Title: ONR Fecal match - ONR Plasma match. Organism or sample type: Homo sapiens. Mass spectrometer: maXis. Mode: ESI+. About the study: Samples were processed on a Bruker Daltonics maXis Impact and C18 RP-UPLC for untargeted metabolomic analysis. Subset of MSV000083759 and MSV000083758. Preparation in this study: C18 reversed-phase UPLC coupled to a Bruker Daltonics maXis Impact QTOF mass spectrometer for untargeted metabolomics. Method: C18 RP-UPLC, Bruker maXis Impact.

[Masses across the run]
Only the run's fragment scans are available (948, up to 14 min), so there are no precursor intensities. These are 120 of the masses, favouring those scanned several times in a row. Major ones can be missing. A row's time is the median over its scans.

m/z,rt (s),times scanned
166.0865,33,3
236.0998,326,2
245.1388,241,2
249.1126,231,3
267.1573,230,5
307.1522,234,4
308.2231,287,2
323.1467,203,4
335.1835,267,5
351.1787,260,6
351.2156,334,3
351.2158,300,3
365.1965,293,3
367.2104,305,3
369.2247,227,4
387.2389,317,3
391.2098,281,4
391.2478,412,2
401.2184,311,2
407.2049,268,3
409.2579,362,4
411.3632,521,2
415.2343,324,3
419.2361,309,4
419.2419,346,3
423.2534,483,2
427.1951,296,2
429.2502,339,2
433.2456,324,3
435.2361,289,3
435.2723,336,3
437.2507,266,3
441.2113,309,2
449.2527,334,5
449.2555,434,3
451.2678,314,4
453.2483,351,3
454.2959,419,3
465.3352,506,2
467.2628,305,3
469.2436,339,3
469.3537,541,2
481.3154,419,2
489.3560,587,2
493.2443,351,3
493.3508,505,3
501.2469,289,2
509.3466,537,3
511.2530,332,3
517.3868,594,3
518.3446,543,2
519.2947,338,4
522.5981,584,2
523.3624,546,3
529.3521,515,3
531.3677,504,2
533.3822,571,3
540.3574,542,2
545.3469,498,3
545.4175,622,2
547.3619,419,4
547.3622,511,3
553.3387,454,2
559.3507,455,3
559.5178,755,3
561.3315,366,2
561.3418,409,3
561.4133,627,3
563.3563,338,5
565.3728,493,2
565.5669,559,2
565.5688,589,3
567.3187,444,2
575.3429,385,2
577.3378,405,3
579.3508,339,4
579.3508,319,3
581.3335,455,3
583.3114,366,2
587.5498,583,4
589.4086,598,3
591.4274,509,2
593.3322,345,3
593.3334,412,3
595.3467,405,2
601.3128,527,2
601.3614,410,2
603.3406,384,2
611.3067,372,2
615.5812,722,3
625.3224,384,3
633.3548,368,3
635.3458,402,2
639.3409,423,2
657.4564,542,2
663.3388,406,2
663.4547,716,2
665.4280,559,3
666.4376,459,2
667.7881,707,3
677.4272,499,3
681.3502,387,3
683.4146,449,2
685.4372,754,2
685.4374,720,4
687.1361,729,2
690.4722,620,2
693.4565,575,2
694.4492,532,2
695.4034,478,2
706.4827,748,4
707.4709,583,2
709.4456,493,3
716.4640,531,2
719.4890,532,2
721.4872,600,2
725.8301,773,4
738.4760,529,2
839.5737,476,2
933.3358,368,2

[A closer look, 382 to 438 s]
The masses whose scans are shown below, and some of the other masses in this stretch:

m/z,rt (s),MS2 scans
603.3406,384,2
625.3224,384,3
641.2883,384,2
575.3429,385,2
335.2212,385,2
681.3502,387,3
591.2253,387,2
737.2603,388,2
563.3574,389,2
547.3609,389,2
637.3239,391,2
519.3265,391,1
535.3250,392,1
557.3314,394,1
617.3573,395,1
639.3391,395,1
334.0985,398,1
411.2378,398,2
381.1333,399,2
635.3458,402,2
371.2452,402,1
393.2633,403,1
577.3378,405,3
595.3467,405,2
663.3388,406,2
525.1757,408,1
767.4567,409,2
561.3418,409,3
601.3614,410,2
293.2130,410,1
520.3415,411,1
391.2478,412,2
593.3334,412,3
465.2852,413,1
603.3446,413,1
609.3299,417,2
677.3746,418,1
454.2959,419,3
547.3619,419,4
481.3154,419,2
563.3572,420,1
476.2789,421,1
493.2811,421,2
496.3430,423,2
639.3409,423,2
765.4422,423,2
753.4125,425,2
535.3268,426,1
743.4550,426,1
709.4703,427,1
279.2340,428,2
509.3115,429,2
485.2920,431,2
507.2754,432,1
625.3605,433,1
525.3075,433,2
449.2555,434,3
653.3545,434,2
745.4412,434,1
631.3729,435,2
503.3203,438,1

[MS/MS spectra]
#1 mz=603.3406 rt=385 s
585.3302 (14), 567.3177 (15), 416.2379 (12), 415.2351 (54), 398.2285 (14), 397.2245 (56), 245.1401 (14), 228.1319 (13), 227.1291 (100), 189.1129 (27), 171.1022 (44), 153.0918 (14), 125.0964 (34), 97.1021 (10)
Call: Best ion formula, uncertain: C30H51O12+.
Annotated peaks: 585.3302 = C30H49O11+ (loss of H2O); 567.3177 = C30H47O10+ (loss of 2 H2O); 415.2351 = C21H35O8+ (loss of C9H16O4); 397.2245 = C21H33O7+; 245.1401 = C12H21O5+; 227.1291 = C12H19O4+; 189.1129 = C9H17O4+; 171.1022 = C9H15O3+; 153.0918 = C9H13O2+; 97.1021 = C7H13+

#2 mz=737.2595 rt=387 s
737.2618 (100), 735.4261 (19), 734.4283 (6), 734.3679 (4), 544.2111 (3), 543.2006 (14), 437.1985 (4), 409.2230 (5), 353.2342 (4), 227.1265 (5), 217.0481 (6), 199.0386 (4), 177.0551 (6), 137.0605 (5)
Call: Best ion formula, uncertain: C40H42NaO12+. Confidence 0.67.
Possible structures for C40H42O12 [M+Na]+ (probability): COc1cc(C=CC(=O)OCC(Cc2ccc(O)c(OC)c2)C(COC(=O)C=Cc2ccc(O)c(OC)c2)Cc2ccc(O)c(OC)c2)ccc1O: 0.43; none of these: 0.57
Annotated peaks: 737.2618 = C40H42NaO12+ precursor; 353.2342 = C20H33O5+; 227.1265 = C10H20NaO4+; 217.0481 = C10H10NaO4+; 177.0551 = C10H9O3+; 137.0605 = C8H9O2+

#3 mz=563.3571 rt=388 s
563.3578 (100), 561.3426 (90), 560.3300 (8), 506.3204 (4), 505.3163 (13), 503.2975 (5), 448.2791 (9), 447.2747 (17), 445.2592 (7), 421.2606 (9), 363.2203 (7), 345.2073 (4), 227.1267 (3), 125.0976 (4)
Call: Formula candidates: C30H52NaO8+, score 0.23.

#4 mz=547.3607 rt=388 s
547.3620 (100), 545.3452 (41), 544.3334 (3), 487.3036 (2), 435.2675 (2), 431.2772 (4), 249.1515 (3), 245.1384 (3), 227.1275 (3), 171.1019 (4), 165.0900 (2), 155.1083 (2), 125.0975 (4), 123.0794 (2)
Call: Best ion formula, uncertain: C30H52NaO7+.

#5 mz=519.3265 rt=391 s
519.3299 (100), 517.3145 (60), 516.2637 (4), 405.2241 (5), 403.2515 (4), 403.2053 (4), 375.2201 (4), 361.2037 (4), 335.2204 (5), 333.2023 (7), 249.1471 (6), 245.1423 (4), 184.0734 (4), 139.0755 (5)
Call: No annotation.

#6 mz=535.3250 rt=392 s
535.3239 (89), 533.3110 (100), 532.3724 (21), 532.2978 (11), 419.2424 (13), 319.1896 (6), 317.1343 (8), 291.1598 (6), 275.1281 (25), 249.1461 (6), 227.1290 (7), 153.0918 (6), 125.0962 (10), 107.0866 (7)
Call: Low-mass fragments fit 107.0866 C8H11+. Formula candidates: C28H48NaO8+, score 0.12.

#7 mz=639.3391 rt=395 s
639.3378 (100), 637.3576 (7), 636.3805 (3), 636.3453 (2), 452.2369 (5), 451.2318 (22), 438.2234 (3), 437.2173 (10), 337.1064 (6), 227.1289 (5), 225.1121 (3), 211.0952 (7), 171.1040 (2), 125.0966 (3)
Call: Best ion formula, uncertain: C31H52NaO12+.
Annotated peaks: 639.3378 = C31H52NaO12+ precursor; 227.1289 = C12H19O4+; 211.0952 = C9H16NaO4+

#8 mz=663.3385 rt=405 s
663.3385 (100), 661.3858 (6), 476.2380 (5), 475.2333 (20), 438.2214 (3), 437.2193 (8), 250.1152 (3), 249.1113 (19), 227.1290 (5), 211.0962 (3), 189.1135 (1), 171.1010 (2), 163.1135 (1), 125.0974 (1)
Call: Low-mass fragments fit 163.1135 C11H15O+.

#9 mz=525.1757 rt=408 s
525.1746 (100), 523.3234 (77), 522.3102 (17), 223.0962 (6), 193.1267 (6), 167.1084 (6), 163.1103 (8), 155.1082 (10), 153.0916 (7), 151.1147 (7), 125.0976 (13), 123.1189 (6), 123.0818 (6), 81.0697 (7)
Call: Low-mass fragments fit 155.1082 C9H15O2+, 123.0818 C8H11O+.

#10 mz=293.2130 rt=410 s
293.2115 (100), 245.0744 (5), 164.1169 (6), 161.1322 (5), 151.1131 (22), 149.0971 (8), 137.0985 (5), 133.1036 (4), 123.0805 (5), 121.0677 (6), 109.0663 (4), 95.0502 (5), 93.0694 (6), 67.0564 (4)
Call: Best ion formula, uncertain: C18H29O3+. Confidence 0.79.
Annotated peaks: 293.2115 = C18H29O3+ precursor; 161.1322 = C12H17+ (loss of C6H12O3); 151.1131 = C10H15O+ (loss of C8H14O2); 149.0971 = C10H13O+ (loss of C8H16O2); 123.0805 = C8H11O+ (loss of C10H18O2); 109.0663 = C7H9O+ (loss of C11H20O2); 95.0502 = C6H7O+ (loss of C12H22O2); 93.0694 = C7H9+

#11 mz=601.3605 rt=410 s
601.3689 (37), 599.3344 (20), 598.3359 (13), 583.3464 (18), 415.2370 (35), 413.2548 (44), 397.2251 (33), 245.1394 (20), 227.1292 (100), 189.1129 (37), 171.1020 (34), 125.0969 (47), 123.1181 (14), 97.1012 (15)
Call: Low-mass fragments fit 123.1181 C9H15+, 97.1012 C7H13+. Formula candidates: C32H49N4O7+, score 0.10.

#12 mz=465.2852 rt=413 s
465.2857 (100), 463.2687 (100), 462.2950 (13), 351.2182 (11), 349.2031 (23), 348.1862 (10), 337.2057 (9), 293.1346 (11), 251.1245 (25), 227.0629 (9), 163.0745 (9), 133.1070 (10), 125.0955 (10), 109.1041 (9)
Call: Best ion formula, uncertain: C26H41O7+.

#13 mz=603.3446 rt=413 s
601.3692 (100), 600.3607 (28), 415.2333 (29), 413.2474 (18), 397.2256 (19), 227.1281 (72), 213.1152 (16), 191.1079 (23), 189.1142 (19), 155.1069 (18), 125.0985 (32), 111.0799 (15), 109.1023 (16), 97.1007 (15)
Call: Low-mass fragments fit 109.1023 C8H13+, 97.1007 C7H13+.

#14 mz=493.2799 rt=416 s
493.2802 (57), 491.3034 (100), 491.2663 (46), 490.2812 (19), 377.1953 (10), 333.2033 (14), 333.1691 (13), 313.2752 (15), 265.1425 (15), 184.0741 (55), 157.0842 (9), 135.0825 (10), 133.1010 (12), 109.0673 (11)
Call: No annotation.

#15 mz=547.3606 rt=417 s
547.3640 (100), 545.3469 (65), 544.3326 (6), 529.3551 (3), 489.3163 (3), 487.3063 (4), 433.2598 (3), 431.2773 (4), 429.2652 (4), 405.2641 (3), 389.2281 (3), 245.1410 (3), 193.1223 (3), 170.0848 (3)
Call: Best ion formula, uncertain: C30H52NaO7+. A better scan would help confirm this.

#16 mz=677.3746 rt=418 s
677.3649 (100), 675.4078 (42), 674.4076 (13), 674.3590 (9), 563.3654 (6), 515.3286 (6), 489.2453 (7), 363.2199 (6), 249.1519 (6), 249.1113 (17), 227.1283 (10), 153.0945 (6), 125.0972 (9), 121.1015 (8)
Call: Low-mass fragments fit 121.1015 C9H13+.

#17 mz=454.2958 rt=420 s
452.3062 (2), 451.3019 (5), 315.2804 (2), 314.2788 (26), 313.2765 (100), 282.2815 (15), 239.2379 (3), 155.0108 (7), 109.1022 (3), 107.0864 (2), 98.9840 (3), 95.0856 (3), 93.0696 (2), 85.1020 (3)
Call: Fragments are those of a lysophosphatidylethanolamine. Mass fits LPE 16:0, C21H44NO7P, as [M+H]+.
Annotated peaks: 313.2765 = C19H37O3+ (loss of C2H8NO4P); 282.2815 = C18H36NO+ (loss of C3H9O6P); 155.0108 = C3H8O5P+

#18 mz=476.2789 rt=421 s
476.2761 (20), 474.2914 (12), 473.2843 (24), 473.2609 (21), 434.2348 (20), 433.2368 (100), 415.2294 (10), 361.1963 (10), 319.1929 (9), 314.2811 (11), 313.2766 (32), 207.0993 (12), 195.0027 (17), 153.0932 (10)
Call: Elutes with scan 17, and the two masses fit one molecule, C21H44NO7P, as [M+H]+ there and [M+Na]+ here. Tentatively the lipid LPE 16:0 (C21H44NO7P, [M+Na]+). Confidence 0.52.
Annotated peaks: 476.2761 = C21H44NNaO7P+ precursor; 433.2368 = C19H39NaO7P+ (loss of C2H5N); 319.1929 = C19H27O4+; 313.2766 = C19H37O3+ (loss of C2H7NNaO4P); 195.0027 = C3H9NaO6P+

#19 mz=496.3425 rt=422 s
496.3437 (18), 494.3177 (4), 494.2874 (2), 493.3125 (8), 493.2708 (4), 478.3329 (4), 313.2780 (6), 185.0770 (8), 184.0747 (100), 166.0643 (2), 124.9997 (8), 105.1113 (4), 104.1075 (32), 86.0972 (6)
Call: Fragments are those of a lysophosphatidylcholine. Mass fits LPC 16:0, C24H50NO7P, as [M+H]+.
Annotated peaks: 496.3437 = C24H51NO7P+ precursor; 478.3329 = C24H49NO6P+ (loss of H2O); 184.0747 = C5H15NO4P+; 124.9997 = C2H6O4P+; 104.1075 = C5H14NO+; 86.0972 = C5H12N+

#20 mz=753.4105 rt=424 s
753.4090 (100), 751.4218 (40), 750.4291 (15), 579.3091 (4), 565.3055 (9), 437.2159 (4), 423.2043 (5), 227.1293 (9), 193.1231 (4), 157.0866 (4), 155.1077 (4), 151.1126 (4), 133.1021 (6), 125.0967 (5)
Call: Low-mass fragments fit 133.1021 C10H13+.

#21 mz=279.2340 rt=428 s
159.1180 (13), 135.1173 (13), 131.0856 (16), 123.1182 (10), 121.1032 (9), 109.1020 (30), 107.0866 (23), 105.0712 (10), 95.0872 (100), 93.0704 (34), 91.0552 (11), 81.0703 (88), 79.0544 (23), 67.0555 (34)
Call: FA 18:3, C18H30O2, [M+H]+ (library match).
Annotated peaks: 135.1173 = C10H15+ (loss of C8H16O2); 131.0856 = C10H11+; 123.1182 = C9H15+ (loss of C9H16O2); 109.1020 = C8H13+ (loss of C10H18O2); 107.0866 = C8H11+ (loss of C10H20O2); 105.0712 = C8H9+ (loss of C10H22O2); 95.0872 = C7H11+ (loss of C11H20O2); 93.0704 = C7H9+ (loss of C11H22O2); 91.0552 = C7H7+ (loss of C11H24O2); 81.0703 = C6H9+ (loss of C12H22O2); 79.0544 = C6H7+; 67.0555 = C5H7+

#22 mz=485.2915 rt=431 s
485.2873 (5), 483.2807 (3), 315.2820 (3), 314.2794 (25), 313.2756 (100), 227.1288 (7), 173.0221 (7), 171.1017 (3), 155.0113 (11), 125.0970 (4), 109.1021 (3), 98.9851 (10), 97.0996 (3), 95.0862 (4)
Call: Tentative: LPG 16:0 (C22H45O9P, [M+H]+).
Annotated peaks: 313.2756 = C19H37O3+ (loss of C3H9O6P); 173.0221 = C3H10O6P+; 155.0113 = C3H8O5P+; 109.1021 = C8H13+

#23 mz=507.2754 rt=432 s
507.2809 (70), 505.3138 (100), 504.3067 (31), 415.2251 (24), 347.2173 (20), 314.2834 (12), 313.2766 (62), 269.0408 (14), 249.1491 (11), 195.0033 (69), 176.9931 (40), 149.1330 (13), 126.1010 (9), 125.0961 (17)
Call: Elutes with scan 22, and together they fit one molecule, C22H45O9P, as [M+H]+ there and [M+Na]+ here. From this scan alone: Low-mass fragments fit 149.1330 C11H17+.

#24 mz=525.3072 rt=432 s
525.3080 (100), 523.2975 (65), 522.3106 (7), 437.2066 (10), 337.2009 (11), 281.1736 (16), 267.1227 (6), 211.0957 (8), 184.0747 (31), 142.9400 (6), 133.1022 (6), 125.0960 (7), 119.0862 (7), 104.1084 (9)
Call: Low-mass fragments fit 133.1022 C10H13+, 119.0862 C9H11+, 104.1084 C5H14NO+.

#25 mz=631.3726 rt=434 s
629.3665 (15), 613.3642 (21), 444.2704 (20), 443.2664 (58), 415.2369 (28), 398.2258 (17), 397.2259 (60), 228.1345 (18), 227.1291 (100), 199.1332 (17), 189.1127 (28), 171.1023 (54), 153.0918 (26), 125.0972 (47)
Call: C32H55O12+; most likely C32H54O12 as [M+H]+. No structure assigned. Confidence 0.96. Class: Glycerolipids.
Possible structures for C32H54O12 [M+H]+ (probability): CCOC(=O)CCCCCCCC(=O)OCC(COC(=O)CCCCCCCC(=O)O)OC(=O)CCCCCCCC(=O)O (in silico): 0.07; CCOC(=O)CCCCCCCC(=O)OC(COC(=O)CCCCCCCC(=O)O)COC(=O)CCCCCCCC(=O)O (in silico): 0.03; none of these: 0.90
Annotated peaks: 613.3642 = C32H53O11+ (loss of H2O); 443.2664 = C23H39O8+ (loss of C9H16O4); 415.2369 = C21H35O8+; 397.2259 = C21H33O7+; 227.1291 = C12H19O4+; 199.1332 = C11H19O3+; 189.1127 = C9H17O4+; 171.1023 = C9H15O3+; 153.0918 = C9H13O2+

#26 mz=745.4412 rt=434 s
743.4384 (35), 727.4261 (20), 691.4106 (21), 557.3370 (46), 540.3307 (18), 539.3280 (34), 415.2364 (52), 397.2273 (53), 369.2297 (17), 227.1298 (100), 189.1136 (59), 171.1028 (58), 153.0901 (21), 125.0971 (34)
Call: Best ion formula, uncertain: C38H65O14+. Confidence 0.50.
Annotated peaks: 727.4261 = C38H63O13+ (loss of H2O); 691.4106 = C38H59O11+ (loss of 3 H2O); 557.3370 = C29H49O10+ (loss of C9H16O4); 415.2364 = C21H35O8+; 369.2297 = C20H33O6+; 227.1298 = C12H19O4+; 189.1136 = C9H17O4+; 171.1028 = C9H15O3+

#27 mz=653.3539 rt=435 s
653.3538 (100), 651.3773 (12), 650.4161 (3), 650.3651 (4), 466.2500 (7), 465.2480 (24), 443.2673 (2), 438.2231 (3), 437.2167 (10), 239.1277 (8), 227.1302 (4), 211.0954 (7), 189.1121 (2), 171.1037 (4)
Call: Comes out with scan 25, and the two masses fit one molecule, C32H54O12, as [M+H]+ there and [M+Na]+ here. The ion is then C32H54NaO12+.
Annotated peaks: 653.3538 = C32H54NaO12+ precursor; 443.2673 = C23H39O8+; 227.1302 = C12H19O4+; 211.0954 = C9H16NaO4+; 189.1121 = C9H17O4+

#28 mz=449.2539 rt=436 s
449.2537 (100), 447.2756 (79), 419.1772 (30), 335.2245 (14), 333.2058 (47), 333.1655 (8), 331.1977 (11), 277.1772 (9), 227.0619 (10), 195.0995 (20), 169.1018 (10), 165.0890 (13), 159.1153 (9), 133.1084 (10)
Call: Best ion formula, uncertain: C25H37O7+. A better scan would help confirm this.

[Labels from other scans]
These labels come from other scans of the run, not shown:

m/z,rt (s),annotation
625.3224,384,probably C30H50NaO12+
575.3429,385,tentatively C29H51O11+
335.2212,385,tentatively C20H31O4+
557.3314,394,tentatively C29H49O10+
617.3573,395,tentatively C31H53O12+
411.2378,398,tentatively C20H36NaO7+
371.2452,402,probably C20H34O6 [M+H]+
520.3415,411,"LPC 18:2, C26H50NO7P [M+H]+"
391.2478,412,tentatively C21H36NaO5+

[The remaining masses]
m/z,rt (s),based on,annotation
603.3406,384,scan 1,tentatively C30H51O12+
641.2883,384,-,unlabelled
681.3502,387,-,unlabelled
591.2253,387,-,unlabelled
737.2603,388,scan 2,tentatively C40H42NaO12+
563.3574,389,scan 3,unlabelled
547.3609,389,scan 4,tentatively C30H52NaO7+
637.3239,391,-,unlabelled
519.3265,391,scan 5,unlabelled
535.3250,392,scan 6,unlabelled
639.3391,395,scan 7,tentatively C31H52NaO12+
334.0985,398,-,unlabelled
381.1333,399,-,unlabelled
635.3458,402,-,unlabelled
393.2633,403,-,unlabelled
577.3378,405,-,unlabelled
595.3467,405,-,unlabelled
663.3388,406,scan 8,unlabelled
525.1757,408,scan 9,unlabelled
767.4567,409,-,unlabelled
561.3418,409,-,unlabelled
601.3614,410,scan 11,unlabelled
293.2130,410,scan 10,tentatively C18H29O3+
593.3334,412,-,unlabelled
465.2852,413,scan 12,tentatively C26H41O7+
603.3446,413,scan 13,unlabelled
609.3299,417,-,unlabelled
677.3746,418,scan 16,unlabelled
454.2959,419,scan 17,"LPE 16:0, C21H44NO7P [M+H]+"
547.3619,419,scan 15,tentatively C30H52NaO7+
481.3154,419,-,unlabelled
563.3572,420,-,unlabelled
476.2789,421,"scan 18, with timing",probably [M+Na]+ of the molecule that gives 454.2959 (LPE 16:0)
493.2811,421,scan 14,unlabelled
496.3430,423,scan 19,"LPC 16:0, C24H50NO7P [M+H]+"
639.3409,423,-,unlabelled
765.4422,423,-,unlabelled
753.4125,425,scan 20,unlabelled
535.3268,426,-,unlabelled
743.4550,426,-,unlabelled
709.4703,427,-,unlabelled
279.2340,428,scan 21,"putatively FA 18:3, C18H30O2 [M+H]+"
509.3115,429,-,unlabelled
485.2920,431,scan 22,"tentatively LPG 16:0 or an isomer, C22H45O9P [M+H]+"
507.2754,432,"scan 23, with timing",probably [M+Na]+ of the molecule that gives 485.2920 (tentatively LPG 16:0 or an isomer)
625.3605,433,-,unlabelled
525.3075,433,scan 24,unlabelled
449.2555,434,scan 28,tentatively C25H37O7+
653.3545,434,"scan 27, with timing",probably [M+Na]+ of the molecule that gives 631.3729 (C32H54O12)
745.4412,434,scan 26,tentatively C38H65O14+
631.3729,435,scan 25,probably C32H54O12 [M+H]+
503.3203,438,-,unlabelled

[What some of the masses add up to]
- At 419 s, 2 masses probably come from one molecule, LPE 16:0 (C21H44NO7P): 454.2959 [M+H]+ and 476.2789 [M+Na]+.
- At 431 s, 2 masses probably come from one molecule, tentatively LPG 16:0 or an isomer (C22H45O9P): 485.2920 [M+H]+ and 507.2754 [M+Na]+.
- At 435 s, 2 masses probably come from one molecule, C32H54O12: 631.3729 [M+H]+ and 653.3545 [M+Na]+.